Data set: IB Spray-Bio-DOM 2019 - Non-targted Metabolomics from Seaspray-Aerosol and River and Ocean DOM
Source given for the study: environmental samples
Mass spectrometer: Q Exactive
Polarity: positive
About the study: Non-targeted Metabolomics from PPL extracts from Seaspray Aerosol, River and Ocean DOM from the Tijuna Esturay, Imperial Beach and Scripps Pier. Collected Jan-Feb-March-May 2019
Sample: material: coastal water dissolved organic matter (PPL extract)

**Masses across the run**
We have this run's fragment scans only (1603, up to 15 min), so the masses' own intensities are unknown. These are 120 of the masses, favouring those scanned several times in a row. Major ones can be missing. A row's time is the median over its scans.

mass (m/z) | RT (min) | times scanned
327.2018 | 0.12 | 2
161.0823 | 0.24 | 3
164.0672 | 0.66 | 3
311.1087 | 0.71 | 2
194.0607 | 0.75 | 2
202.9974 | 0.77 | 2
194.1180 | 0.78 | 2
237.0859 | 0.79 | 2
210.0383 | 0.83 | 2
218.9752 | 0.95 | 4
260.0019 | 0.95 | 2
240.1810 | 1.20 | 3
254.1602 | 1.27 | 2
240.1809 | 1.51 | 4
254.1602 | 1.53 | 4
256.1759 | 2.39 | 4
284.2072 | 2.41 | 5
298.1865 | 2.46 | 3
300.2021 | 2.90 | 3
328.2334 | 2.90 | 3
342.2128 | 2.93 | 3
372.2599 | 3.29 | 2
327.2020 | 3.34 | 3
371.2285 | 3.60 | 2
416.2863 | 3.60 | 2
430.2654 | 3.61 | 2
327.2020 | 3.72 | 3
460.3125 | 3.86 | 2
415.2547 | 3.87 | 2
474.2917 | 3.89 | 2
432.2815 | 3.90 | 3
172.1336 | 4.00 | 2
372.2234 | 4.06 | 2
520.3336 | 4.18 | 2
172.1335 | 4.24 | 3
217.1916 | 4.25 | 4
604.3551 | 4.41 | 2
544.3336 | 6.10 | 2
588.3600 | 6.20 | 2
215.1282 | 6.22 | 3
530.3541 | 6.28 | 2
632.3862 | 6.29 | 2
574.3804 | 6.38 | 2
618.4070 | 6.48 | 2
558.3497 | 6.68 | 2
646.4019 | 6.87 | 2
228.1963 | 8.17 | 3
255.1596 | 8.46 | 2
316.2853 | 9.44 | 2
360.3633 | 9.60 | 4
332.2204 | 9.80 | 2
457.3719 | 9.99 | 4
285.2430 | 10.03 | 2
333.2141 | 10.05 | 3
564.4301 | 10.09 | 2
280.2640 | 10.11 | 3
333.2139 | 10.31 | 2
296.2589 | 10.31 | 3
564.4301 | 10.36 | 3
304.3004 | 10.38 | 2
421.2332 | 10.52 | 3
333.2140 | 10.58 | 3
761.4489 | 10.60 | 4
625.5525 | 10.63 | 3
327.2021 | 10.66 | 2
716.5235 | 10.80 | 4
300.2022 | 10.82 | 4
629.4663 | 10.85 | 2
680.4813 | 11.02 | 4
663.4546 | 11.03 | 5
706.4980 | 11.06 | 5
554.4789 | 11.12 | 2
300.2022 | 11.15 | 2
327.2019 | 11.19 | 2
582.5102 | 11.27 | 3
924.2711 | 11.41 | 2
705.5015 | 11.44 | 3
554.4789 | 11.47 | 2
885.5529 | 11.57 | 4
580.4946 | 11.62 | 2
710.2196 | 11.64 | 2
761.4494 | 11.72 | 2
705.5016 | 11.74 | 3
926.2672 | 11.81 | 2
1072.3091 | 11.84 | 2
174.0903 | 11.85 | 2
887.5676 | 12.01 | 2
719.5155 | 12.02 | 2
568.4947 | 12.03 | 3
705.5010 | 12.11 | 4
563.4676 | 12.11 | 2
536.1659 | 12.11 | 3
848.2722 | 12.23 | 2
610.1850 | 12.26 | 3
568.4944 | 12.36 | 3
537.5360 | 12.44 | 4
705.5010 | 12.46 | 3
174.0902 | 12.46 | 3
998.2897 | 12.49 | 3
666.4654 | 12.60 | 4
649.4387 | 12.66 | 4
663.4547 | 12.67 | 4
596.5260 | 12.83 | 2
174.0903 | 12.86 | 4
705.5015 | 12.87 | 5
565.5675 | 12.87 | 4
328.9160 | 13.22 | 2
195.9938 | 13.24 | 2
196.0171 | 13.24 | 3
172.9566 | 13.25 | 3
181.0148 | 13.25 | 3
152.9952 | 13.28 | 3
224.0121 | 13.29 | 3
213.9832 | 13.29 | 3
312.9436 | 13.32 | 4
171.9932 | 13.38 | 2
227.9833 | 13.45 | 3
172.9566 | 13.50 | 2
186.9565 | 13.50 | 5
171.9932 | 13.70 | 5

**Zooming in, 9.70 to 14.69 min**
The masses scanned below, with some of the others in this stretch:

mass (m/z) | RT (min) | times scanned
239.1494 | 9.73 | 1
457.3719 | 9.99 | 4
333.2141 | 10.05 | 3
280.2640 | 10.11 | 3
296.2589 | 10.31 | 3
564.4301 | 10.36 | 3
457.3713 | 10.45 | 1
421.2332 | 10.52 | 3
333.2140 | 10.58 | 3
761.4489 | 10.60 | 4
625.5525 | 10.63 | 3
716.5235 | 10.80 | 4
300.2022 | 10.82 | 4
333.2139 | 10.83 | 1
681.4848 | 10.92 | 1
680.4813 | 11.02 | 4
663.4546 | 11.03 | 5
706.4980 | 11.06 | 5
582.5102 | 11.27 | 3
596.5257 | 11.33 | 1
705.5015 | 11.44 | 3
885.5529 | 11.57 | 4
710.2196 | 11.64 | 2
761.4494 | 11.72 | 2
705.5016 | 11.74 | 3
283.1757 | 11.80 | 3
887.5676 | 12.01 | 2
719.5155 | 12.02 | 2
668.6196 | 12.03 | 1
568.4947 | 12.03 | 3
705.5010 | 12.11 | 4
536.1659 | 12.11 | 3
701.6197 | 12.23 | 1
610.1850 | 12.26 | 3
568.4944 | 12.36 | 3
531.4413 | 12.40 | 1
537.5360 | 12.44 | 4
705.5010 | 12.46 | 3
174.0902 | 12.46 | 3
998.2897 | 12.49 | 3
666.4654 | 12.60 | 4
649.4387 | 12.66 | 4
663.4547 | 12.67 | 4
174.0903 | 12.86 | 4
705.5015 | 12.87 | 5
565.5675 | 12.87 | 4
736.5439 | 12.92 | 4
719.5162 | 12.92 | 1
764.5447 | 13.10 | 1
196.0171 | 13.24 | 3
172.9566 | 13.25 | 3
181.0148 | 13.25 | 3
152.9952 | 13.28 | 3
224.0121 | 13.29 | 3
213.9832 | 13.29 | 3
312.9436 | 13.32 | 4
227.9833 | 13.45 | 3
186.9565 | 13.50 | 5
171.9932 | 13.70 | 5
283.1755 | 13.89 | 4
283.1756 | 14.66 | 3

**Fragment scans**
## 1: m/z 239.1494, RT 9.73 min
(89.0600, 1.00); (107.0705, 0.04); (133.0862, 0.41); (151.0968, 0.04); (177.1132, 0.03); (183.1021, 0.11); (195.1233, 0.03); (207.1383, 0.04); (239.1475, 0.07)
Likely pentaethylene glycol, OCCOCCOCCOCCOCCO or a close isomer (C10H22O6, [M+H]+). Estimated probability 0.80.
Annotated peaks: 89.0600 = C4H9O2+ loss of C6H14O4; 239.1475 = C10H23O6+ precursor
Structure candidates for C10H22O6 [M+H]+, most likely first: pentaethylene glycol, OCCOCCOCCOCCOCCO (44%); something else (56%)

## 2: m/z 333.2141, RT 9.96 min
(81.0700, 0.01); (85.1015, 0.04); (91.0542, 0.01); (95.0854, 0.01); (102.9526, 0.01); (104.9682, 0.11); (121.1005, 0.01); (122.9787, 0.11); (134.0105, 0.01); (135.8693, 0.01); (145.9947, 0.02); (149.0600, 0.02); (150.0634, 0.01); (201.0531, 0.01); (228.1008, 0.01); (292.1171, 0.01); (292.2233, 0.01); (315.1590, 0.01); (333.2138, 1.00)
Small ions: 95.0854 C7H11+, 91.0542 C7H7+, 85.1015 C6H13+, 81.0700 C6H9+. Formula: undetermined. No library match.

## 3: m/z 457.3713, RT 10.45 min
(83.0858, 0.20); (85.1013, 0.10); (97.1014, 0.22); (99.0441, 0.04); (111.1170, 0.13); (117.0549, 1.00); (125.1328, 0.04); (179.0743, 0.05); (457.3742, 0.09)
Small ions: 117.0549 C5H9O3+, 111.1170 C8H15+, 97.1014 C7H13+, 85.1013 C6H13+, 83.0858 C6H11+. Candidate ion formulas, none certain: C27H53O3S+ 0.26. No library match.

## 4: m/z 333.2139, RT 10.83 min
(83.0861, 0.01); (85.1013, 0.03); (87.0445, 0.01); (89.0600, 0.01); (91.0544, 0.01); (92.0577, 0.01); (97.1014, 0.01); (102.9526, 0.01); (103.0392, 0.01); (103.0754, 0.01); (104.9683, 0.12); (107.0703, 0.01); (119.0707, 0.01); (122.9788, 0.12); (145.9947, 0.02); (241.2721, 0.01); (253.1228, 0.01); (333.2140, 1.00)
Small ions: 103.0754 C5H11O2+, 103.0392 C4H7O3+, 97.1014 C7H13+, 91.0544 C7H7+, 89.0600 C4H9O2+, 87.0445 C4H7O2+, 85.1013 C6H13+. Formula: undetermined. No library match.

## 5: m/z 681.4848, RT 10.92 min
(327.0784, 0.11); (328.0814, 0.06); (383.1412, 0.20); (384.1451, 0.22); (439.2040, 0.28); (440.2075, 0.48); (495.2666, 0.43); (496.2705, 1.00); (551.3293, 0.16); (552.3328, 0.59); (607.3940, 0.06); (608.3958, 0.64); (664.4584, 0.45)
Best ion formula, uncertain: C42H67NO4P+. What was isolated is the M+1 isotope of that ion.

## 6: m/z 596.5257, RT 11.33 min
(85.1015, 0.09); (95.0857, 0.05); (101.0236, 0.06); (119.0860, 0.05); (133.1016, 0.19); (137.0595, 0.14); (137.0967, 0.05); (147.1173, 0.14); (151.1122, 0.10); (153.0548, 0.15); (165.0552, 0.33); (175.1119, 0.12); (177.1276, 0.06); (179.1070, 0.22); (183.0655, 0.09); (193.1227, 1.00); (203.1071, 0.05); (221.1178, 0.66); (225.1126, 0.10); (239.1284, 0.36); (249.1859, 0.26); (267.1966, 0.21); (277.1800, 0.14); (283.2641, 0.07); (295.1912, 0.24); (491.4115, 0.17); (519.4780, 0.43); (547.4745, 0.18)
Candidate ion formulas, none certain: C36H70NO5+ 0.88. Top candidate: [M+NH4]+ of C36H66O5. Assuming C36H70NO5+: assigned product ions: 547.4745 C35H63O4+, 519.4780 C34H63O3+, 295.1912 C17H27O4+, 283.2641 C18H35O2+, 277.1800 C17H25O3+, 267.1966 C16H27O3+, 249.1859 C16H25O2+, 239.1284 C13H19O4+, 225.1126 C12H17O4+, 221.1178 C13H17O3+, 203.1071 C13H15O2+, 193.1227 C12H17O2+, 183.0655 C9H11O4+, 179.1070 C11H15O2+, 177.1276 C12H17O+, 175.1119 C12H15O+, 165.0552 C9H9O3+, 153.0548 C8H9O3+, 151.1122 C10H15O+, 147.1173 C11H15+, 137.0967 C9H13O+, 137.0595 C8H9O2+, 119.0860 C9H11+, 101.0236 C4H5O3+, 95.0857 C7H11+, 85.1015 C6H13+. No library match.

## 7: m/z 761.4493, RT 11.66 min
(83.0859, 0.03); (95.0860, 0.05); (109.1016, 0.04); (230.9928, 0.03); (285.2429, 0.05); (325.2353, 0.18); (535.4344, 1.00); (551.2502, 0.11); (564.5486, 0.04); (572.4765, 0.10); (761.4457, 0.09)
Likely the lipid SQDG 28:0 (C37H70O12S, [M+Na]+). Estimated probability 0.75.
Annotated peaks: 95.0860 = C7H11+; 109.1016 = C8H13+; 285.2429 = C17H33O3+; 325.2353 = C17H34NaO4+; 535.4344 = C31H60NaO5+; 551.2502 = C23H44NaO11S+; 761.4457 = C37H70NaO12S+ precursor

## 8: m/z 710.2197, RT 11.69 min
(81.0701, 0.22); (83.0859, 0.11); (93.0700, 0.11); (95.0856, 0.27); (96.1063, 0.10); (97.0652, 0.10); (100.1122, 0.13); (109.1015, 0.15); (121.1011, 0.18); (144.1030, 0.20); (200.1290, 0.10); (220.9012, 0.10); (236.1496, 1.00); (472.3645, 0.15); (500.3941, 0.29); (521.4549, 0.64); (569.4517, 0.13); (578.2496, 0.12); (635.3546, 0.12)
Small ions: 121.1011 C9H13+, 109.1015 C8H13+, 100.1122 C6H14N+, 97.0652 C6H9O+, 95.0856 C7H11+, 93.0700 C7H9+, 83.0859 C6H11+, 81.0701 C6H9+. Formula: undetermined. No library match.

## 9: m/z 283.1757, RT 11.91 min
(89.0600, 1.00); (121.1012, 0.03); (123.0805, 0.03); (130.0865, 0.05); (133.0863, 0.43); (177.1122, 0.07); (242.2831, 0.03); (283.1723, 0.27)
[M+H]+ of C12H26O7; best candidate, uncertain: Hexaethylene glycol, OCCOCCOCCOCCOCCOCCO. Estimated probability 0.70. Class: Organooxygen compounds.
Annotated peaks: 89.0600 = C4H9O2+ loss of C8H18O5; 177.1122 = C8H17O4+ loss of C4H10O3
Structure candidates for C12H26O7 [M+H]+, most likely first: Hexaethylene glycol, OCCOCCOCCOCCOCCOCCO (70%); something else (30%)

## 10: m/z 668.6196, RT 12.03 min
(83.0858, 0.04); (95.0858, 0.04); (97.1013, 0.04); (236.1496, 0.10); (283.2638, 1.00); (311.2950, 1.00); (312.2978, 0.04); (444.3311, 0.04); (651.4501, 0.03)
C41H82NO5+; most likely C41H82NO5 as [M]+. No structure assigned. Estimated probability 0.89.
Annotated peaks: 83.0858 = C6H11+; 236.1496 = C10H22NO5+; 283.2638 = C18H35O2+; 311.2950 = C20H39O2+
Structure candidates for C41H82NO5 [M]+, most likely first: CCCCCCCCCCCCCCCCCC(=O)OCC[N+](C)(CCO)CCOC(=O)CCCCCCCCCCCCCCC (in silico) (20%); something else (80%)

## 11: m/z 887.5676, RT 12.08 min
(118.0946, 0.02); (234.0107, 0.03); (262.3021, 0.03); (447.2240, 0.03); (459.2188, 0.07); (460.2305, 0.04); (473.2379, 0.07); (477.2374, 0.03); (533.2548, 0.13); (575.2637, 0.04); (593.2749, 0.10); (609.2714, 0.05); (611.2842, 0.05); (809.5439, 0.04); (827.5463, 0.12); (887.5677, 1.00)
Best ion formula, uncertain: C55H75N4O6+.

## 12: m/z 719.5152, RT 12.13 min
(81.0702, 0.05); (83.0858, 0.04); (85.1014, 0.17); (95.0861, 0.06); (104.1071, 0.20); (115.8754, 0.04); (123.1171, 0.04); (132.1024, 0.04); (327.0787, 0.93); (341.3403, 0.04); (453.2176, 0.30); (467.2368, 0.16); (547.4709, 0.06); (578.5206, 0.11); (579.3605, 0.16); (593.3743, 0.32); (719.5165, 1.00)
C46H72O4P+; most likely C46H71O4P as [M+H]+. No structure assigned. Estimated probability 0.70.
Annotated peaks: 81.0702 = C6H9+; 85.1014 = C6H13+; 95.0861 = C7H11+; 123.1171 = C9H15+; 327.0787 = C18H16O4P+; 467.2368 = C28H36O4P+; 579.3605 = C36H52O4P+ loss of C10H20; 719.5165 = C46H72O4P+ precursor

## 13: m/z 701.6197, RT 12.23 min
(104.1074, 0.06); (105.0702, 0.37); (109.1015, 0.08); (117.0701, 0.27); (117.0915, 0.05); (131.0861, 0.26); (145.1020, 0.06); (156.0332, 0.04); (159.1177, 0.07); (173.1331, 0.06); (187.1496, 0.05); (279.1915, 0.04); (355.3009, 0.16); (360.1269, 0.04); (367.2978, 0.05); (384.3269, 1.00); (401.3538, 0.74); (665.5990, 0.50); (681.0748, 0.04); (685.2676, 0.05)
Tentatively CCCCCCC(O)CCCCCCCCCCC(=O)NCc1cccc(CNC(=O)CCCCCCCCCCC(O)CCCCCC)c1 or a related isomer (C44H80N2O4, [M+H]+). Estimated probability 0.52. Class: Fatty Acyls.
Annotated peaks: 104.1074 = C5H14NO+; 105.0702 = C8H9+; 109.1015 = C8H13+; 117.0701 = C9H9+; 117.0915 = C6H13O2+; 131.0861 = C10H11+; 145.1020 = C11H13+; 159.1177 = C12H15+; 173.1331 = C13H17+; 355.3009 = C25H39O+; 384.3269 = C26H42NO+; 401.3538 = C26H45N2O+; 665.5990 = C44H77N2O2+ loss of 2 H2O

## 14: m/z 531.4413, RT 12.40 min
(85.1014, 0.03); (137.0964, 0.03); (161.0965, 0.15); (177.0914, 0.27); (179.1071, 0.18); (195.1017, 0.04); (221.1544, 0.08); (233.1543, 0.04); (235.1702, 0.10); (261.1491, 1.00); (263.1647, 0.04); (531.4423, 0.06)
Best ion formula, uncertain: C34H59O4+. Estimated probability 0.62.
Annotated peaks: 161.0965 = C11H13O+; 177.0914 = C11H13O2+; 179.1071 = C11H15O2+; 195.1017 = C11H15O3+; 221.1544 = C14H21O2+; 233.1543 = C15H21O2+; 235.1702 = C15H23O2+; 261.1491 = C16H21O3+; 531.4423 = C34H59O4+ precursor

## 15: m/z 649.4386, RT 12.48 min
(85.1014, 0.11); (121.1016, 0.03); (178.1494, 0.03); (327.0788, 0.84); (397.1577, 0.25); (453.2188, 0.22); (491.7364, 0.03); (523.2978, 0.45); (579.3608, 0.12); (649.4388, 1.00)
Small ions: 85.1014 C6H13+. Candidate ion formulas, none certain: C41H62O4P+ 0.21. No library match.

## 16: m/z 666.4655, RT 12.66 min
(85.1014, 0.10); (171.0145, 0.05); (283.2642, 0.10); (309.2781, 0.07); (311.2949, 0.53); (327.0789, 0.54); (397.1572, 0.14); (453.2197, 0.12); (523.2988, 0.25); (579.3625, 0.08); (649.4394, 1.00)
Mass differences fit NH3 to 649.4394. Small ions: 85.1014 C6H13+. Formula: undetermined. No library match.

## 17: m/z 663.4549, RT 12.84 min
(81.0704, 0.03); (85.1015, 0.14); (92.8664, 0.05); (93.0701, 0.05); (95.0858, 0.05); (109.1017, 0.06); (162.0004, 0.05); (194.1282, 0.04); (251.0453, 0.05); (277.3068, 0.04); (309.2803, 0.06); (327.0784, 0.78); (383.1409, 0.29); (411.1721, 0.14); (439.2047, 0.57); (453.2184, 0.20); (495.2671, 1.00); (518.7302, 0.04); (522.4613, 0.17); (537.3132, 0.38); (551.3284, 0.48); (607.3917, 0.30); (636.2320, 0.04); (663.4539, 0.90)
Likely Tris(2,4-di-tert-butylphenyl)phosphate, CC(C)(C)c1ccc(OP(=O)(Oc2ccc(C(C)(C)C)cc2C(C)(C)C)Oc2ccc(C(C)(C)C)cc2C(C)(C)C)c(C(C)(C)C)c1 or a close isomer (C42H63O4P, [M+H]+). Estimated probability 0.75. Class: Organic phosphoric acids and derivatives.
Annotated peaks: 85.1015 = C6H13+; 93.0701 = C7H9+; 95.0858 = C7H11+; 109.1017 = C8H13+; 327.0784 = C18H16O4P+; 383.1409 = C22H24O4P+; 411.1721 = C24H28O4P+; 439.2047 = C26H32O4P+; 495.2671 = C30H40O4P+ loss of C12H24; 537.3132 = C33H46O4P+ loss of C9H18; 551.3284 = C34H48O4P+ loss of C8H16; 607.3917 = C38H56O4P+ loss of C4H8; 663.4539 = C42H64O4P+ precursor
Structure candidates for C42H63O4P [M+H]+, most likely first: Tris(2,4-di-tert-butylphenyl)phosphate, CC(C)(C)c1ccc(OP(=O)(Oc2ccc(C(C)(C)C)cc2C(C)(C)C)Oc2ccc(C(C)(C)C)cc2C(C)(C)C)c(C(C)(C)C)c1 (29%); tris(3,5-ditert-butylphenyl) phosphate, CC(C)(C)c1cc(OP(=O)(Oc2cc(C(C)(C)C)cc(C(C)(C)C)c2)Oc2cc(C(C)(C)C)cc(C(C)(C)C)c2)cc(C(C)(C)C)c1 (5%); tris[2-(2,4,4-trimethylpentan-2-yl)phenyl] phosphate, CC(C)(C)CC(C)(C)c1ccccc1OP(=O)(Oc1ccccc1C(C)(C)CC(C)(C)C)Oc1ccccc1C(C)(C)CC(C)(C)C (5%); something else (61%)

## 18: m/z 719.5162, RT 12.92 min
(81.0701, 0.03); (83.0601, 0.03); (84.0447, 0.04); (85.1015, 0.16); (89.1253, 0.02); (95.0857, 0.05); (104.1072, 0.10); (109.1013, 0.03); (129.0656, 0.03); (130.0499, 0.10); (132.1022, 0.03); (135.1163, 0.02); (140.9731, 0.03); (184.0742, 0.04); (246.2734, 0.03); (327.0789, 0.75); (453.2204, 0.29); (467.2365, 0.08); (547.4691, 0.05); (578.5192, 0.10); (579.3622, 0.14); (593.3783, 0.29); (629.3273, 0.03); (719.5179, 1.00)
Best ion formula, uncertain: C46H72O4P+. Estimated probability 0.73.
Annotated peaks: 81.0701 = C6H9+; 85.1015 = C6H13+; 95.0857 = C7H11+; 327.0789 = C18H16O4P+; 453.2204 = C27H34O4P+; 467.2365 = C28H36O4P+; 579.3622 = C36H52O4P+ loss of C10H20; 593.3783 = C37H54O4P+ loss of C9H18; 719.5179 = C46H72O4P+ precursor

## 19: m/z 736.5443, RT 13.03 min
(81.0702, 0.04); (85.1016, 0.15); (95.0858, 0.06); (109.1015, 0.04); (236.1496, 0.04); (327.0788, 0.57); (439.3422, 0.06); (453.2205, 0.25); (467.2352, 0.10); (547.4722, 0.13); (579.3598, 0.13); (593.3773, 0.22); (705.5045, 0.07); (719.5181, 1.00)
Mass differences fit NH3 to 719.5181. Small ions: 95.0858 C7H11+, 85.1016 C6H13+. Candidate ion formulas, none certain: C46H75NO4P+ 0.16. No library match.

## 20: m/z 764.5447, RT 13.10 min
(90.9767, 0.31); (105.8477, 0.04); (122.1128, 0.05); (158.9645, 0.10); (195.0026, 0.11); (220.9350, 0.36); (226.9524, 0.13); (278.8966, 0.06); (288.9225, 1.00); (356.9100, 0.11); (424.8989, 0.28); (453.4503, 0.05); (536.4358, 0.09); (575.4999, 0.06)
The ion is C40H79NO10P+. This scan alone may not settle the call. Some main peaks are unassigned, so the spectrum may be mixed.

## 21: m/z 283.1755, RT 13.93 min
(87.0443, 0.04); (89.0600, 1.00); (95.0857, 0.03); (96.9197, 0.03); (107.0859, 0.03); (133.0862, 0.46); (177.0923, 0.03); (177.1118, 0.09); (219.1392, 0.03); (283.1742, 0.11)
Likely Hexaethylene glycol, OCCOCCOCCOCCOCCOCCO or a close isomer (C12H26O7, [M+H]+). Estimated probability 0.80. Class: Organooxygen compounds.
Annotated peaks: 87.0443 = C4H7O2+; 89.0600 = C4H9O2+ loss of C8H18O5; 177.1118 = C8H17O4+ loss of C4H10O3; 283.1742 = C12H27O7+ precursor
Structure candidates for C12H26O7 [M+H]+, most likely first: Hexaethylene glycol, OCCOCCOCCOCCOCCOCCO (41%); something else (59%)

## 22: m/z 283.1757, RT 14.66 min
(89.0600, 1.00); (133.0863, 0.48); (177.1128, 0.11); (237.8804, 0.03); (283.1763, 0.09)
Likely Hexaethylene glycol, OCCOCCOCCOCCOCCOCCO or a close isomer (C12H26O7, [M+H]+). Estimated probability 0.81. Class: Organooxygen compounds.
Annotated peaks: 89.0600 = C4H9O2+ loss of C8H18O5; 177.1128 = C8H17O4+ loss of C4H10O3; 283.1763 = C12H27O7+ precursor
Structure candidates for C12H26O7 [M+H]+, most likely first: Hexaethylene glycol, OCCOCCOCCOCCOCCOCCO (41%); something else (59%)

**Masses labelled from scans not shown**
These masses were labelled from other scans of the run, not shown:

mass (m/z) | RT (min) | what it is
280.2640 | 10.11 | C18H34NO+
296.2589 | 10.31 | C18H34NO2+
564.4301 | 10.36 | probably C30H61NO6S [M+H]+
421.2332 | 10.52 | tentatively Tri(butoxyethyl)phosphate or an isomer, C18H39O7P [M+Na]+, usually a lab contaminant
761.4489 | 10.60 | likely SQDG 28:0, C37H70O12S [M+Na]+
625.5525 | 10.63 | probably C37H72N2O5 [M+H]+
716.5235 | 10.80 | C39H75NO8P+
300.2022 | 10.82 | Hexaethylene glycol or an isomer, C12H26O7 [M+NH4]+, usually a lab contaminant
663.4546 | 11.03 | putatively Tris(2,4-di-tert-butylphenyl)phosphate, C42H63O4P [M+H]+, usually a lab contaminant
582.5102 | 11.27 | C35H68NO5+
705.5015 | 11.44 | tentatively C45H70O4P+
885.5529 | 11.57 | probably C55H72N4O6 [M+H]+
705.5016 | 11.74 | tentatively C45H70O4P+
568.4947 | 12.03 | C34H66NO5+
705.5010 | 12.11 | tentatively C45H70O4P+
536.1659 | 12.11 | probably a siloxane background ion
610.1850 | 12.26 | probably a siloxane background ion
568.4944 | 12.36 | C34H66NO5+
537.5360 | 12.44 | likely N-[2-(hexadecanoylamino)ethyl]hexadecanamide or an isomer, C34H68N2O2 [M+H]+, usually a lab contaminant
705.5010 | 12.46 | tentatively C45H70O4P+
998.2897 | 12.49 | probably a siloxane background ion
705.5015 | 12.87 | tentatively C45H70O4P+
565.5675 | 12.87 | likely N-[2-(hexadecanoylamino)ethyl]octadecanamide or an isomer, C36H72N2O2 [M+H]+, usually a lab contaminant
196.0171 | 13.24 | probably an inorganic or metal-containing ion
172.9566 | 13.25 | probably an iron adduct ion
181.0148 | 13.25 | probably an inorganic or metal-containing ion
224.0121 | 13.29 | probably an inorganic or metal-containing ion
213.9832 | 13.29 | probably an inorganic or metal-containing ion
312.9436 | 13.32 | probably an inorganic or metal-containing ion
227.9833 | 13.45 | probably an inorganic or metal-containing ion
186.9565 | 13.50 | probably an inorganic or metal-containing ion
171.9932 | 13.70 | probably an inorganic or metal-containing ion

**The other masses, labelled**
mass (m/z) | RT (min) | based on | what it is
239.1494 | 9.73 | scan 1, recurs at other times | likely pentaethylene glycol or an isomer, C10H22O6 [M+H]+, usually a lab contaminant (perhaps background, or a peak's tail)
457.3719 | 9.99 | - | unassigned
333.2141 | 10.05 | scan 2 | unassigned
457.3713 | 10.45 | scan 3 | unassigned
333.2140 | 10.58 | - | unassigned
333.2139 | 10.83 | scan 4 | unassigned
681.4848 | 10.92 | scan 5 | perhaps an isotope peak of C42H67NO4P+
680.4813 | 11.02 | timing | probably [M+NH4]+ of the molecule that gives 663.4546 (putatively Tris(2,4-di-tert-butylphenyl)phosphate), usually a lab contaminant
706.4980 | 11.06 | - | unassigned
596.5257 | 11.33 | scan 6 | unassigned
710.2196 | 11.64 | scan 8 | unassigned
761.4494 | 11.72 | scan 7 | likely SQDG 28:0, C37H70O12S [M+Na]+
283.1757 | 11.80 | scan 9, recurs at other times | tentatively Hexaethylene glycol, C12H26O7 [M+H]+, usually a lab contaminant (perhaps background, or a peak's tail)
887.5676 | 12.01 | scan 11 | tentatively C55H75N4O6+
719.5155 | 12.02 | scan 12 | probably C46H71O4P [M+H]+
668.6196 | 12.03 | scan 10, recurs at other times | probably C41H82NO5 [M]+ (perhaps background, or a peak's tail)
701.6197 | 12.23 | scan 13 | tentatively CCCCCCC(O)CCCCCCCCCCC(=O)NCc1cccc(CNC(=O)CCCCCCCCCCC(O)CCCCCC)c1 or an isomer, C44H80N2O4 [M+H]+, usually a lab contaminant
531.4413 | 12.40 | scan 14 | tentatively C34H59O4+
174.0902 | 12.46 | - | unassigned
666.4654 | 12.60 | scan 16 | unassigned
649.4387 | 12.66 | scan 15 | unassigned
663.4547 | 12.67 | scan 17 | likely Tris(2,4-di-tert-butylphenyl)phosphate or an isomer, C42H63O4P [M+H]+, usually a lab contaminant
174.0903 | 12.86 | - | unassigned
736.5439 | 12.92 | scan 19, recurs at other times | unassigned (perhaps background, or a peak's tail)
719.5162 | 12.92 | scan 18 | tentatively C46H72O4P+
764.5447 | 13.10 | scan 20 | probably C40H79NO10P+ (the spectrum may be mixed)
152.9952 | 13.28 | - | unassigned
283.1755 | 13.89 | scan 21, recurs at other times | likely Hexaethylene glycol or an isomer, C12H26O7 [M+H]+, usually a lab contaminant (perhaps background, or a peak's tail)
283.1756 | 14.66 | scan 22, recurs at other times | likely Hexaethylene glycol or an isomer, C12H26O7 [M+H]+, usually a lab contaminant (perhaps background, or a peak's tail)

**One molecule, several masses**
- At 11.03 min, 2 masses probably come from one molecule, putatively Tris(2,4-di-tert-butylphenyl)phosphate (C42H63O4P), usually a lab contaminant: 663.4546 [M+H]+ and 680.4813 [M+NH4]+.